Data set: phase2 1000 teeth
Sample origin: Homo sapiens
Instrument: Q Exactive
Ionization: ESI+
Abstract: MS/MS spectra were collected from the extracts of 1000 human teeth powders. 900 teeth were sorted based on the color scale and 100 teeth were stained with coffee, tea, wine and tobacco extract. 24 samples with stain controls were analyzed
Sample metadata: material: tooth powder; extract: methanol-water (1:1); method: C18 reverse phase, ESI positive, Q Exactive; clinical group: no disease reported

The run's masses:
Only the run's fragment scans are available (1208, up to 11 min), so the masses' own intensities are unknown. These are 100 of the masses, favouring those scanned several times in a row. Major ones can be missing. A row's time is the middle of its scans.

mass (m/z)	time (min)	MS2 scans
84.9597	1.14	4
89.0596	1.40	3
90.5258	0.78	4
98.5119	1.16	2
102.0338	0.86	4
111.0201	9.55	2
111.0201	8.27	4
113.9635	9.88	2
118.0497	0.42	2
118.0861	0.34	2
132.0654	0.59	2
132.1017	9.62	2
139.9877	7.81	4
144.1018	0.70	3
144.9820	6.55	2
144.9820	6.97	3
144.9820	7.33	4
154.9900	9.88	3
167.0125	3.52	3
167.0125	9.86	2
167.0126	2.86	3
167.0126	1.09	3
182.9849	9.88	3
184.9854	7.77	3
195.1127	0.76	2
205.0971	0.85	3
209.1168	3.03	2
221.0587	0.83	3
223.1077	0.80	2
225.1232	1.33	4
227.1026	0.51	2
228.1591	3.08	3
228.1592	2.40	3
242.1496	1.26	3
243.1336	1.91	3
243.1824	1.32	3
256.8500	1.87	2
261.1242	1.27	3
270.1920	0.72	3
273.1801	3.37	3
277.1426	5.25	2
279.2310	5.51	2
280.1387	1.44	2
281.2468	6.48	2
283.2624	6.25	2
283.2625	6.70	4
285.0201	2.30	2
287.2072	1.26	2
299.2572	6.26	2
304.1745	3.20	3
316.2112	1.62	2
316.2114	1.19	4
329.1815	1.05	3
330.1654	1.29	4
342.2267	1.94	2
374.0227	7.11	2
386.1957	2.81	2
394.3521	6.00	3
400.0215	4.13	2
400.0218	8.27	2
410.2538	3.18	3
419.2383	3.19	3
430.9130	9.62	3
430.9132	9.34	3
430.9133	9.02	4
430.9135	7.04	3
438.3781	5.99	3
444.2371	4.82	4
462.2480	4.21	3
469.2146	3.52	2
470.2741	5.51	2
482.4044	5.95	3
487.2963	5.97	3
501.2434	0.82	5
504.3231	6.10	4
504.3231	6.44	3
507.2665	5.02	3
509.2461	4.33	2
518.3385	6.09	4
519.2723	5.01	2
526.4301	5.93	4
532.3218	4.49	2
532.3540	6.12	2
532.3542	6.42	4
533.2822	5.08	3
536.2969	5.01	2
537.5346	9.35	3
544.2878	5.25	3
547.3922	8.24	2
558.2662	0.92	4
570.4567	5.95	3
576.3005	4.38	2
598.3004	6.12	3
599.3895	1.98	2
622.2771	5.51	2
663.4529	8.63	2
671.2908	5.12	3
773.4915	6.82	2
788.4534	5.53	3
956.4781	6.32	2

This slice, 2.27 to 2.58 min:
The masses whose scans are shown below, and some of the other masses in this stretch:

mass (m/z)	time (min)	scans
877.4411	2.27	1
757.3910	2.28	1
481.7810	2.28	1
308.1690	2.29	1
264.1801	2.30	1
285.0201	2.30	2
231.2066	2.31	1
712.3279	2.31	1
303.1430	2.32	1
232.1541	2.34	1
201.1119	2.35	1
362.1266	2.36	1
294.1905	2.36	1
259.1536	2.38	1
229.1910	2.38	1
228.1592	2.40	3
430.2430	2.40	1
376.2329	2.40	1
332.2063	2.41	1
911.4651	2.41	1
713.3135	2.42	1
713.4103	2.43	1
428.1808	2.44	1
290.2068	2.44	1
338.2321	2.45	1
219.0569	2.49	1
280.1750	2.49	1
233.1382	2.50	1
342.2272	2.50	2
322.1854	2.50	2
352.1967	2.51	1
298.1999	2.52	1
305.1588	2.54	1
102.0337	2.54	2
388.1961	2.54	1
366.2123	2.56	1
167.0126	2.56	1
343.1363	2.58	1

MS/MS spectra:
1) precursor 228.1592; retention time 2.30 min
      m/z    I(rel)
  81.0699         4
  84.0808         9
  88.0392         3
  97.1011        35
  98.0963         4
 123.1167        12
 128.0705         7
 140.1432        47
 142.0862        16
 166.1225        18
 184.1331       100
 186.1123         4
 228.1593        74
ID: The ion is C12H22NO3+.
Annotated peaks:
  228.1593 C12H22NO3+ precursor
  186.1123 C9H16NO3+ (C3H6 lost)
  184.1331 C10H18NO2+ (C2H4O lost)
  166.1225 C10H16NO+ (C2H6O2 lost)
  142.0862 C7H12NO2+ (C5H10O lost)
  140.1432 C9H18N+ (C3H4O3 lost)
  128.0705 C6H10NO2+
  123.1167 C9H15+
  98.0963 C6H12N+
  97.1011 C7H13+
  84.0808 C5H10N+

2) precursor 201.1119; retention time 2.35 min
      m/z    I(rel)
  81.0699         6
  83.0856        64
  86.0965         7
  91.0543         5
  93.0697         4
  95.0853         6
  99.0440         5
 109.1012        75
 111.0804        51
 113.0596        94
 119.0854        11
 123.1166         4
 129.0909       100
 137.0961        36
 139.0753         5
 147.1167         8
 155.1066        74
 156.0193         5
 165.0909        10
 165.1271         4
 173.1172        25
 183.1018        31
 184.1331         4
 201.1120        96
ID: The ion is C10H17O4+.
Annotated peaks:
  201.1120 C10H17O4+ precursor
  183.1018 C10H15O3+ (H2O lost)
  173.1172 C9H17O3+ (CO lost)
  165.0909 C10H13O2+ (2 H2O lost)
  155.1066 C9H15O2+ (CH2O2 lost)
  139.0753 C8H11O2+ (C2H6O2 lost)
  137.0961 C9H13O+ (CH2O2 + H2O lost)
  129.0909 C7H13O2+ (C3H4O2 lost)
  123.1166 C9H15+ (CH2O4 lost)
  119.0854 C9H11+
  113.0596 C6H9O2+ (C4H8O2 lost)
  111.0804 C7H11O+ (C3H6O3 lost)
  109.1012 C8H13+ (C2H4O4 lost)
  99.0440 C5H7O2+
  95.0853 C7H11+
  93.0697 C7H9+
  91.0543 C7H7+
  83.0856 C6H11+
  81.0699 C6H9+

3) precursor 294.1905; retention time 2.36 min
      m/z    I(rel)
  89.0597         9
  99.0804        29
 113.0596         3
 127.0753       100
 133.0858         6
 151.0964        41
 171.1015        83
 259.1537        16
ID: Ion C13H28NO6+, likely [M+NH4]+ of C13H24O6; structure open.
Structure candidates for C13H24O6 [M+NH4]+, most likely first:
  CC(=O)CCCCC(=O)OCCOCCOCCO (in silico), p=17%
  not listed, p=83%
Annotated peaks:
  259.1537 C13H23O5+ (H2O + NH3 lost)
  151.0964 C6H15O4+
  133.0858 C6H13O3+
  127.0753 C7H11O2+
  99.0804 C6H11O+
  89.0597 C4H9O2+

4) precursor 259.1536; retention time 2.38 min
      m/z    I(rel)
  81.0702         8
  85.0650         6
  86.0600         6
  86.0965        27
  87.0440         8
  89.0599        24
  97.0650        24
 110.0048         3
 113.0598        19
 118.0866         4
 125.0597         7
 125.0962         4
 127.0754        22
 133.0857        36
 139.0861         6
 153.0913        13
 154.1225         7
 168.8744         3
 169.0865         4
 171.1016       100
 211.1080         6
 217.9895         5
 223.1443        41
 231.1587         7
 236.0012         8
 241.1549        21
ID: Elutes with scan 3, and the two masses fit one molecule, C13H24O6, as [M+NH4]+ there and [M+H-H2O]+ here. Without that clue: By mass alone: 171.1016 C9H15O3+, 154.1225 C9H16NO+, 127.0754 C7H11O2+, 125.0597 C7H9O2+, 113.0598 C6H9O2+, 97.0650 C6H9O+, 89.0599 C4H9O2+, 87.0440 C4H7O2+, 86.0965 C5H12N+, 86.0600 C4H8NO+, 85.0650 C5H9O+, 81.0702 C6H9+. Often a marker: 89.0599 (polyethylene glycol unit), 86.0965 (leucine or isoleucine immonium); isomers are possible. Formula: undetermined. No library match.

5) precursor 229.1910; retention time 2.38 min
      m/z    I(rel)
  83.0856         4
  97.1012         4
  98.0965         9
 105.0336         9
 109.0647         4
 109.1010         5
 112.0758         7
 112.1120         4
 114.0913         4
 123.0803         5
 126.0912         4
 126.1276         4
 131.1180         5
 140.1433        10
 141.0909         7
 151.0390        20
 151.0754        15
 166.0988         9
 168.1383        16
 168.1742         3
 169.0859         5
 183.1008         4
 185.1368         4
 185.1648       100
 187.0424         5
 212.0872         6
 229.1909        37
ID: Ion C12H25N2O2+, likely [M+H]+ of C12H24N2O2; structure open.
Annotated peaks:
  229.1909 C12H25N2O2+ precursor
  185.1648 C10H21N2O+ (C2H4O lost)
  168.1383 C10H18NO+ (C2H7NO lost)
  141.0909 C8H13O2+ (C4H12N2 lost)
  140.1433 C9H18N+ (C3H7NO2 lost)
  131.1180 C6H15N2O+ (C6H10O lost)
  126.1276 C8H16N+
  123.0803 C8H11O+
  112.0758 C6H10NO+
  109.1010 C8H13+
  109.0647 C7H9O+
  105.0336 C7H5O+
  98.0965 C6H12N+
  83.0856 C6H11+

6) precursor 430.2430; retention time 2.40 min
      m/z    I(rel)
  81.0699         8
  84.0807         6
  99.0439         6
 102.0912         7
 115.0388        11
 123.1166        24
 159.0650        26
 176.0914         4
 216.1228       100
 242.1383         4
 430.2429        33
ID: Likely COC(=O)CCC(=O)OCCN1C(C)(C)CC(OC(=O)CCC(=O)OC)CC1(C)C (C21H35NO8, [M+H]+). Class: Carboxylic acids and derivatives.
Structure candidates for C21H35NO8 [M+H]+, most likely first:
  COC(=O)CCC(=O)OCCN1C(C)(C)CC(OC(=O)CCC(=O)OC)CC1(C)C, p=78%
  not listed, p=22%
Annotated peaks:
  430.2429 C21H36NO8+ precursor
  242.1383 C12H20NO4+
  216.1228 C10H18NO4+
  176.0914 C7H14NO4+
  159.0650 C7H11O4+ from *CCOC(=O)CCC(=O)OC
  123.1166 C9H15+
  115.0388 C5H7O3+ from *C(=O)CCC(=O)OC
  102.0912 C5H12NO+
  99.0439 C5H7O2+
  84.0807 C5H10N+ tetrahydropyridinium (piperidine type)
  81.0699 C6H9+

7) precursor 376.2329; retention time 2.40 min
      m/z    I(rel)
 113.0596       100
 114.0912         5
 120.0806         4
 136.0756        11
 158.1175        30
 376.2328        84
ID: Formula candidates: C18H34NO7+, score 0.85. If right, neutral C18H33NO7, [M+H]+. Assuming C18H34NO7+: assigned ions: 158.1175 C8H16NO2+, 136.0756 C8H10NO+, 114.0912 C6H12NO+, 113.0596 C6H9O2+. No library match.

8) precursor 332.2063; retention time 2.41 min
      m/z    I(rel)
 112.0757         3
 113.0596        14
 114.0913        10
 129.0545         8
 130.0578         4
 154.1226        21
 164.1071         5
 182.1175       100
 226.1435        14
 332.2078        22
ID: Tentative composition C16H30NO6+. Another ion of the same compound would help confirm this.
Annotated peaks:
  332.2078 C16H30NO6+ precursor
  226.1435 C12H20NO3+
  182.1175 C10H16NO2+
  164.1071 C10H14NO+
  154.1226 C9H16NO+
  129.0545 C6H9O3+
  114.0913 C6H12NO+
  113.0596 C6H9O2+

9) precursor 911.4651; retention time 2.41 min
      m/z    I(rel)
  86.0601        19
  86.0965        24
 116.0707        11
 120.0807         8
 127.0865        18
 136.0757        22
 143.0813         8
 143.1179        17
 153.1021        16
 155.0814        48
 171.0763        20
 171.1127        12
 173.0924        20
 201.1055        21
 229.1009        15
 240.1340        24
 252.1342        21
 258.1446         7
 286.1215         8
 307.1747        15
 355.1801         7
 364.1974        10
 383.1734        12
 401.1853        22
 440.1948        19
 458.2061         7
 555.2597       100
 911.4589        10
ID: By mass alone: 171.0763 C7H11N2O3+, 155.0814 C7H11N2O2+, 153.1021 C8H13N2O+, 143.1179 C7H15N2O+, 143.0813 C6H11N2O2+, 136.0757 C8H10NO+, 127.0865 C6H11N2O+, 120.0807 C8H10N+, 116.0707 C5H10NO2+, 86.0965 C5H12N+, 86.0601 C4H8NO+. Often a marker: 136.0757 (tyrosine immonium), 86.0965 (leucine or isoleucine immonium); isomers are possible. Formula: undetermined. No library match.

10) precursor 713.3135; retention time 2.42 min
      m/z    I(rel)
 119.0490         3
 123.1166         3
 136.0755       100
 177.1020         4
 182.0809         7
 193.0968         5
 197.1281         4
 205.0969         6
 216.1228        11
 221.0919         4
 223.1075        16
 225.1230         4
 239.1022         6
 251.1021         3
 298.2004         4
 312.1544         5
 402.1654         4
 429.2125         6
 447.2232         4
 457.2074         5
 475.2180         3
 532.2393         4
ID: Ion C34H45N6O11+, likely [M+H]+ of C34H44N6O11; structure open.
Structure candidates for C34H44N6O11 [M+H]+, most likely first:
  CC(C)CC(NC(=O)C1CCC(=O)N1)C(=O)NC(CO)C(=O)NC(Cc1ccc(O)cc1)C(=O)NCC(=O)NC(Cc1ccc(O)cc1)C(=O)O (in silico), p=14%
  CCC(C)C(NC(=O)C1CCC(=O)N1)C(=O)NC(CO)C(=O)NC(Cc1ccc(O)cc1)C(=O)NCC(=O)NC(Cc1ccc(O)cc1)C(=O)O (in silico), p=4%
  not listed, p=82%
Annotated peaks:
  532.2393 C25H34N5O8+
  312.1544 C14H22N3O5+
  239.1022 C11H15N2O4+
  225.1230 C11H17N2O3+
  223.1075 C11H15N2O3+
  221.0919 C11H13N2O3+
  216.1228 C10H18NO4+
  205.0969 C11H13N2O2+
  197.1281 C10H17N2O2+
  193.0968 C10H13N2O2+
  182.0809 C9H12NO3+
  136.0755 C8H10NO+

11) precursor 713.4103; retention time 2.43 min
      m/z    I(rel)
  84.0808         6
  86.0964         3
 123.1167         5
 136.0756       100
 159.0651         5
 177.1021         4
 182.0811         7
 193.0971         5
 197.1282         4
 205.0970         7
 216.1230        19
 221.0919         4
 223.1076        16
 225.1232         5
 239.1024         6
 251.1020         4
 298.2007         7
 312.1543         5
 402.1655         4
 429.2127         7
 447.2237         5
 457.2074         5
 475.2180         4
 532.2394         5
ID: By mass alone: 136.0756 C8H10NO+, 84.0808 C5H10N+. Often a marker: 136.0756 (tyrosine immonium); isomers are possible. Formula: undetermined. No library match.

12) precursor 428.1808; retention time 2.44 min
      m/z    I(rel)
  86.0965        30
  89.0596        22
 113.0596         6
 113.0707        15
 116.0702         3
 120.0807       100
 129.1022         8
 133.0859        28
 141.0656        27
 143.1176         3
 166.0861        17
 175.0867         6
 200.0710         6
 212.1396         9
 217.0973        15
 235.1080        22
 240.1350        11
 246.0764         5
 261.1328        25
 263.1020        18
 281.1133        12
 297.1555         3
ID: Formula candidates: C22H26N3O6+, score 0.66. If right, neutral C22H25N3O6, [M+H]+. Assuming C22H26N3O6+: peaks explained: 281.1133 C13H17N2O5+, 263.1020 C13H15N2O4+, 261.1328 C12H21O6+, 246.0764 C13H12NO4+, 240.1350 C11H18N3O3+, 235.1080 C12H15N2O3+, 217.0973 C12H13N2O2+, 212.1396 C10H18N3O2+, 200.0710 C12H10NO2+, 175.0867 C10H11N2O+, 166.0861 C9H12NO2+, 141.0656 C6H9N2O2+, 129.1022 C6H13N2O+, 120.0807 C8H10N+, 113.0707 C5H9N2O+, 113.0596 C6H9O2+, 86.0965 C5H12N+. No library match.

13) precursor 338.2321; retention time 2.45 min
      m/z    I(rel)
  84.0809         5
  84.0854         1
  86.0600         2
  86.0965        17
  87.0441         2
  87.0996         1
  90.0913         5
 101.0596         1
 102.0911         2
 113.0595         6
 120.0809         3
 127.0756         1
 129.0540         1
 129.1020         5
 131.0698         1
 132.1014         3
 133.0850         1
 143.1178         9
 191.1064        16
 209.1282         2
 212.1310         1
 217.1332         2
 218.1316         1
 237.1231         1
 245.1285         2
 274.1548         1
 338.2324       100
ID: Tentative composition C19H32NO4+.
Structure candidates for C19H31NO4 [M+H]+, most likely first:
  C=C1CC2OC(=O)C(CN(CC)CC)C2C(O)C=C(C)CCC1O, p=8%
  CCN(CC)CC1C(=O)OC2C1C(O)CC(C)=CCCC1(C)OC21, p=7%
  CCN(CC)CC1C(=O)OC2C=C(C)C(O)CCC(C)=CC(O)C21, p=4%
  not listed, p=81%
Annotated peaks:
  338.2324 C19H32NO4+ precursor
  191.1064 C12H15O2+
  132.1014 C6H14NO2+
  131.0698 C6H11O3+
  129.0540 C6H9O3+
  120.0809 C8H10N+
  113.0595 C6H9O2+
  102.0911 C5H12NO+
  101.0596 C5H9O2+
  90.0913 C4H12NO+
  87.0441 C4H7O2+
  86.0965 C5H12N+
  86.0600 C4H8NO+
  84.0809 C5H10N+

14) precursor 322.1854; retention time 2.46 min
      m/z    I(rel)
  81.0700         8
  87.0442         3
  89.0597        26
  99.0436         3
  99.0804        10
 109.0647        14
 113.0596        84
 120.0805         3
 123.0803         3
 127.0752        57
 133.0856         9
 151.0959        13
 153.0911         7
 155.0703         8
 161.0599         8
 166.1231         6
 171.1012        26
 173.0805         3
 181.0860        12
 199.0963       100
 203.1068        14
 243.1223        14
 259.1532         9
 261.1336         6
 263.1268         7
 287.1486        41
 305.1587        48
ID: Ion C14H28NO7+, likely [M+NH4]+ of C14H24O7; structure open.
Annotated peaks:
  305.1587 C14H25O7+ (NH3 lost)
  287.1486 C14H23O6+ (H2O + NH3 lost)
  261.1336 C12H21O6+ (C2H7NO lost)
  259.1532 C13H23O5+ (CH5NO2 lost)
  243.1223 C12H19O5+
  203.1068 C13H15O2+
  171.1012 C9H15O3+
  166.1231 C10H16NO+
  161.0599 C10H9O2+
  155.0703 C8H11O3+
  153.0911 C9H13O2+
  151.0959 C6H15O4+
  133.0856 C6H13O3+
  127.0752 C7H11O2+
  113.0596 C6H9O2+
  109.0647 C7H9O+
  99.0804 C6H11O+
  89.0597 C4H9O2+
  81.0700 C6H9+

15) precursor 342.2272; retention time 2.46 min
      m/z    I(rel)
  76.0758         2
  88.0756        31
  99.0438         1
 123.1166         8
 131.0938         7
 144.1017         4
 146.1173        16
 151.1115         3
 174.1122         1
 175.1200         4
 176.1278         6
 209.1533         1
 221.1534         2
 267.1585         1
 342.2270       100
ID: Tentative composition C18H32NO5+. Another ion of the same compound would help confirm this.
Annotated peaks:
  342.2270 C18H32NO5+ precursor
  221.1534 C14H21O2+
  176.1278 C8H18NO3+
  151.1115 C10H15O+
  146.1173 C7H16NO2+
  144.1017 C7H14NO2+
  123.1166 C9H15+
  99.0438 C5H7O2+
  88.0756 C4H10NO+
  76.0758 C3H10NO+

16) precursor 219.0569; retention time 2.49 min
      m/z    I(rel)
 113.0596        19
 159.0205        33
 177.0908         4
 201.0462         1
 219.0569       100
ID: Tentative composition C12H12O2P+.

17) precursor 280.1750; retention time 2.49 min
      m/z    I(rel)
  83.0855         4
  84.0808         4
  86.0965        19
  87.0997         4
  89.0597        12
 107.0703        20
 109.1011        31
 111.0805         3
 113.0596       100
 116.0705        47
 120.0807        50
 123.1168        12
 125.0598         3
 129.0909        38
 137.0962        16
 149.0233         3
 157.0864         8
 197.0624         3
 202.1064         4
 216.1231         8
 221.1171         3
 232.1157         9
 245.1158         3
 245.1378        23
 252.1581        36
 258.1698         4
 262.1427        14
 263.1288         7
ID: The ion is C12H26NO6+. A better scan would help confirm this.
Annotated peaks:
  245.1378 C12H21O5+ (H2O + NH3 lost)
  216.1231 C10H18NO4+
  137.0962 C9H13O+
  129.0909 C7H13O2+
  123.1168 C9H15+
  113.0596 C6H9O2+
  109.1011 C8H13+
  107.0703 C4H11O3+
  89.0597 C4H9O2+

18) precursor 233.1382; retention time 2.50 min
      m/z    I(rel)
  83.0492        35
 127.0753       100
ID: Tentative composition C11H21O5+.
Structure candidates for C11H20O5 [M+H]+, most likely first:
  2-[2-(2-hydroxyethoxy)ethoxy]ethyl 2-methylbut-2-enoate, CC=C(C)C(=O)OCCOCCOCCO, p=14%
  2-[2-(2-hydroxyethoxy)ethoxy]ethyl 2-methylidenebutanoate, C=C(CC)C(=O)OCCOCCOCCO, p=5%
  2-[2-(2-hydroxyethoxy)ethoxy]ethyl 3-methylbut-2-enoate, CC(C)=CC(=O)OCCOCCOCCO, p=4%
  not listed, p=77%
Annotated peaks:
  127.0753 C7H11O2+
  83.0492 C5H7O+

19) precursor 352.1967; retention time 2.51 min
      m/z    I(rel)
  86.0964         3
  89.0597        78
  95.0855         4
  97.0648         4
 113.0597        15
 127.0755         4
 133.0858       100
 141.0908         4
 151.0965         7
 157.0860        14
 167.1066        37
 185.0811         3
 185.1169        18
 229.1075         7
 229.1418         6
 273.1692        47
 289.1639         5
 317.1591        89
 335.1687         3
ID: Tentative composition C15H30NO8+.
Annotated peaks:
  317.1591 C15H25O7+ (H2O + NH3 lost)
  289.1639 C14H25O6+ (CH5NO2 lost)
  273.1692 C14H25O5+ (CH5NO3 lost)
  185.1169 C10H17O3+
  167.1066 C10H15O2+
  157.0860 C8H13O3+
  151.0965 C6H15O4+
  133.0858 C6H13O3+
  127.0755 C7H11O2+
  113.0597 C6H9O2+
  95.0855 C7H11+
  89.0597 C4H9O2+

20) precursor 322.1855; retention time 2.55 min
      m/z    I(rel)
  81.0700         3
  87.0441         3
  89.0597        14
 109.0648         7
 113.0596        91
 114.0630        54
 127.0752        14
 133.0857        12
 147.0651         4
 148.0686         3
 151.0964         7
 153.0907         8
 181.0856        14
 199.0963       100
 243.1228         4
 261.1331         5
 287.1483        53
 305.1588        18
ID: Ion C14H28NO7+, likely [M+NH4]+ of C14H24O7; structure open.
Annotated peaks:
  305.1588 C14H25O7+ (NH3 lost)
  287.1483 C14H23O6+ (H2O + NH3 lost)
  261.1331 C12H21O6+ (C2H7NO lost)
  153.0907 C9H13O2+
  151.0964 C6H15O4+
  147.0651 C6H11O4+
  133.0857 C6H13O3+
  127.0752 C7H11O2+
  113.0596 C6H9O2+
  109.0648 C7H9O+
  89.0597 C4H9O2+

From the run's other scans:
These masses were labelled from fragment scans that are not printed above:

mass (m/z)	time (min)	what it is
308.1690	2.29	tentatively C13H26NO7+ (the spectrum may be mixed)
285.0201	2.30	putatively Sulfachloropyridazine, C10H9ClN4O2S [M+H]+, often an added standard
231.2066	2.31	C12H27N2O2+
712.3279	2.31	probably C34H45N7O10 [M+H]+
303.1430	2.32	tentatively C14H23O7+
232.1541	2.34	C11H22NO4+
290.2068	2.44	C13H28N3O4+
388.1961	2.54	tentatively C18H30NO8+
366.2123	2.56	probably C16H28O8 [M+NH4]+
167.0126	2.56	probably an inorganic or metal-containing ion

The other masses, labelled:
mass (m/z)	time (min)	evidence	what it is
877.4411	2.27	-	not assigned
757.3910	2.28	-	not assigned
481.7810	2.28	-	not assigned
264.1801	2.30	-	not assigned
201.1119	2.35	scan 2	C10H17O4+
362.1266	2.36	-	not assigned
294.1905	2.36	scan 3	probably C13H24O6 [M+NH4]+
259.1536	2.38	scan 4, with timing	probably [M+H-H2O]+ of the molecule that gives 294.1905 (C13H24O6)
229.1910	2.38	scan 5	probably C12H24N2O2 [M+H]+
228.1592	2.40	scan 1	C12H22NO3+
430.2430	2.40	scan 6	likely COC(=O)CCC(=O)OCCN1C(C)(C)CC(OC(=O)CCC(=O)OC)CC1(C)C, C21H35NO8 [M+H]+, usually a lab contaminant
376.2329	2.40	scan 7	not assigned
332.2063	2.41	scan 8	tentatively C16H30NO6+
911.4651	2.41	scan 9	not assigned
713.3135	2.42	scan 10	probably C34H44N6O11 [M+H]+
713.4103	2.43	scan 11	not assigned
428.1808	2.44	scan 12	not assigned
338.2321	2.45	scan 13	tentatively C19H32NO4+
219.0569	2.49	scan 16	tentatively C12H12O2P+
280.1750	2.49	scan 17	probably C12H26NO6+
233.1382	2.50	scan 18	tentatively C11H21O5+
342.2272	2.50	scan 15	tentatively C18H32NO5+
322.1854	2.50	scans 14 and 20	probably C14H24O7 [M+NH4]+
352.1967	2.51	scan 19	tentatively C15H30NO8+
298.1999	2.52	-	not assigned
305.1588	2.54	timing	probably [M+H]+ of the molecule that gives 322.1854 (C14H24O7)
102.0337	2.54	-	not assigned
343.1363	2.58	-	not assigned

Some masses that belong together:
- At 2.36 min, 2 masses probably come from one molecule, C13H24O6: 294.1905 [M+NH4]+ and 259.1536 [M+H-H2O]+.
- At 2.50 min, 2 masses probably come from one molecule, C14H24O7: 322.1854 [M+NH4]+ and 305.1588 [M+H]+.